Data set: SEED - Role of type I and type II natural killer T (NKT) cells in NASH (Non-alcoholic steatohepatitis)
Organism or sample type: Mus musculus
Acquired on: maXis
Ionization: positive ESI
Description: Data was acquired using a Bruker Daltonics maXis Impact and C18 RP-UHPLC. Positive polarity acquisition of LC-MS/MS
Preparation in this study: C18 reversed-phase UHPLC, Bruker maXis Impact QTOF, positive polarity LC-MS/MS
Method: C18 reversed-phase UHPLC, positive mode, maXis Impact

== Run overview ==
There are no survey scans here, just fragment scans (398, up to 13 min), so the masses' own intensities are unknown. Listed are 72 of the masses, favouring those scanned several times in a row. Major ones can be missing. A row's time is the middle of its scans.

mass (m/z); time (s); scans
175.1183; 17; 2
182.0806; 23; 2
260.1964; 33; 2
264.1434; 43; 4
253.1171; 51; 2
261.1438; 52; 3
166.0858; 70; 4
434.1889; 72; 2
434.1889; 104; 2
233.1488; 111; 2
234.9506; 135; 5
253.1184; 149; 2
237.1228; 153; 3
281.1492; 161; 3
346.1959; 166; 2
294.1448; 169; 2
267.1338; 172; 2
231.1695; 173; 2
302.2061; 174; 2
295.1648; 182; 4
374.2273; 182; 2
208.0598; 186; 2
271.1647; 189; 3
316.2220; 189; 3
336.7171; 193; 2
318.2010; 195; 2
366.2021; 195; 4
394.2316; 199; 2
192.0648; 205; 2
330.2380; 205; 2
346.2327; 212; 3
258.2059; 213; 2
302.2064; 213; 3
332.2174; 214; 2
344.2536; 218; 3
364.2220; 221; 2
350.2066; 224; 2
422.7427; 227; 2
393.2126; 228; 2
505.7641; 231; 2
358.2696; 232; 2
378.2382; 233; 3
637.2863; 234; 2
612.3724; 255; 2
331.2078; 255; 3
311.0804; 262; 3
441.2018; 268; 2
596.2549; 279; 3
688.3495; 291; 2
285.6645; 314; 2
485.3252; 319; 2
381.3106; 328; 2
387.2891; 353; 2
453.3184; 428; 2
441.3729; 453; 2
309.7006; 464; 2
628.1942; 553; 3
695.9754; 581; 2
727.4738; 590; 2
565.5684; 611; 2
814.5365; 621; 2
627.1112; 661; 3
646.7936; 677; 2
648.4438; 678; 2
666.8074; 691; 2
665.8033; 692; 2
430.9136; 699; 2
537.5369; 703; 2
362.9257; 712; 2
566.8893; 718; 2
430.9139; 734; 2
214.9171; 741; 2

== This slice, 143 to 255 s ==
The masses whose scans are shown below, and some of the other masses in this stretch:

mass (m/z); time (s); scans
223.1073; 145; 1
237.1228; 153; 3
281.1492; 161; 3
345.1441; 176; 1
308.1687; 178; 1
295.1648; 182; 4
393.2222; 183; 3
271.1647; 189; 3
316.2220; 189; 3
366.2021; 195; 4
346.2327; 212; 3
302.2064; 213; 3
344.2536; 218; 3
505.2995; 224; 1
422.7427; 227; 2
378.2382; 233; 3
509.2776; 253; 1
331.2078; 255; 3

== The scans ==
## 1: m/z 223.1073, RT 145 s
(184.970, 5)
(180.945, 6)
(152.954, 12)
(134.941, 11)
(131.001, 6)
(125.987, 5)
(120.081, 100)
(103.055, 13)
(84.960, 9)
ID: [M+H]+ of C11H14N2O3; a weak lead is Glycyl-phenylalanine, NCC(=O)NC(Cc1ccccc1)C(=O)O or something close to it. (p = 0.55).
Peaks: 103.055 = C8H7+

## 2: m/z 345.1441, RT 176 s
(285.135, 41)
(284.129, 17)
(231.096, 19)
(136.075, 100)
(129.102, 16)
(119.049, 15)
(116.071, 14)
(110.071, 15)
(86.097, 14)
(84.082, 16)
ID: [M+H]+ of C18H20N2O5; a weak lead is Tyr-Tyr, NC(Cc1ccc(O)cc1)C(=O)NC(Cc1ccc(O)cc1)C(=O)O or something close to it. (p = 0.57).
Peaks: 86.097 = C5H12N+; 116.071 = C5H10NO2+; 119.049 = C8H7O+; 129.102 = C6H13N2O+; 136.075 = C8H10NO+; 231.096 = C9H15N2O5+; 284.129 = C17H18NO3+ (loss of CH3NO2); 285.135 = C17H19NO3+•
Chance of each structure for C18H20N2O5 [M+H]+: Tyr-Tyr, NC(Cc1ccc(O)cc1)C(=O)NC(Cc1ccc(O)cc1)C(=O)O, p=0.40; not listed, p=0.60

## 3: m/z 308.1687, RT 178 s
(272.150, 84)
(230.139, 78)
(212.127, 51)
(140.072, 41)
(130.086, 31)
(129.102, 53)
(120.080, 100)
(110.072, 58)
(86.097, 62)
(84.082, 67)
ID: Best ion formula, uncertain: C13H26NO7+. (p = 0.57).
Peaks: 84.082 = C5H10N+; 130.086 = C6H12NO2+; 212.127 = C11H18NO3+; 230.139 = C11H20NO4+ (loss of C2H6O3); 272.150 = C13H22NO5+ (loss of 2 H2O)

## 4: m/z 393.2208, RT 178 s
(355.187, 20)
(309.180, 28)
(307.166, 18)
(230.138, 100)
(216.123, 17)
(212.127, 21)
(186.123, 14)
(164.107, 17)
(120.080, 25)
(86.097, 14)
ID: By mass alone: 164.107 C10H14NO+.

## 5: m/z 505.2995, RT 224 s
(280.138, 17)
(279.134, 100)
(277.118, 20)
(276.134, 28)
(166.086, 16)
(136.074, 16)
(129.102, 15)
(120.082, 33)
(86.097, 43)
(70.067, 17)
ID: By mass alone: 129.102 C6H13N2O+, 86.097 C5H12N+. Possible markers: 86.097 (leucine or isoleucine immonium).

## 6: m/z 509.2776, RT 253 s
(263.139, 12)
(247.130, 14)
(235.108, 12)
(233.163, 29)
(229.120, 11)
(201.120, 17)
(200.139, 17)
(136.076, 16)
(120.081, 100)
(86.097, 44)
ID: By mass alone: 136.076 C8H10NO+, 86.097 C5H12N+. Possible markers: 136.076 (tyrosine immonium), 86.097 (leucine or isoleucine immonium).

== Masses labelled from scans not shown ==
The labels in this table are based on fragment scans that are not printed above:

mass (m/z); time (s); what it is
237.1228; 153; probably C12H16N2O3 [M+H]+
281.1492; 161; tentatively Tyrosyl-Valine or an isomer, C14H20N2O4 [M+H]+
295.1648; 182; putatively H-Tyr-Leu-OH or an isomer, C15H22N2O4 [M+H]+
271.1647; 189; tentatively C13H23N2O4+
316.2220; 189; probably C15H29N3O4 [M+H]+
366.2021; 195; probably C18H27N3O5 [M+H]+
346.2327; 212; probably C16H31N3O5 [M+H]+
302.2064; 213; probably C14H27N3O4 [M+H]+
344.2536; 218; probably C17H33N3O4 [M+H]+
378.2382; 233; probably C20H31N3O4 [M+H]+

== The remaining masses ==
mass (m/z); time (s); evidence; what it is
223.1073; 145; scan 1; tentatively Glycyl-phenylalanine or an isomer, C11H14N2O3 [M+H]+
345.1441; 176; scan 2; tentatively Tyr-Tyr or an isomer, C18H20N2O5 [M+H]+
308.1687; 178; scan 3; tentatively C13H26NO7+
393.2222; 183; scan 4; no label
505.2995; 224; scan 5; no label
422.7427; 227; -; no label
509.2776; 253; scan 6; no label
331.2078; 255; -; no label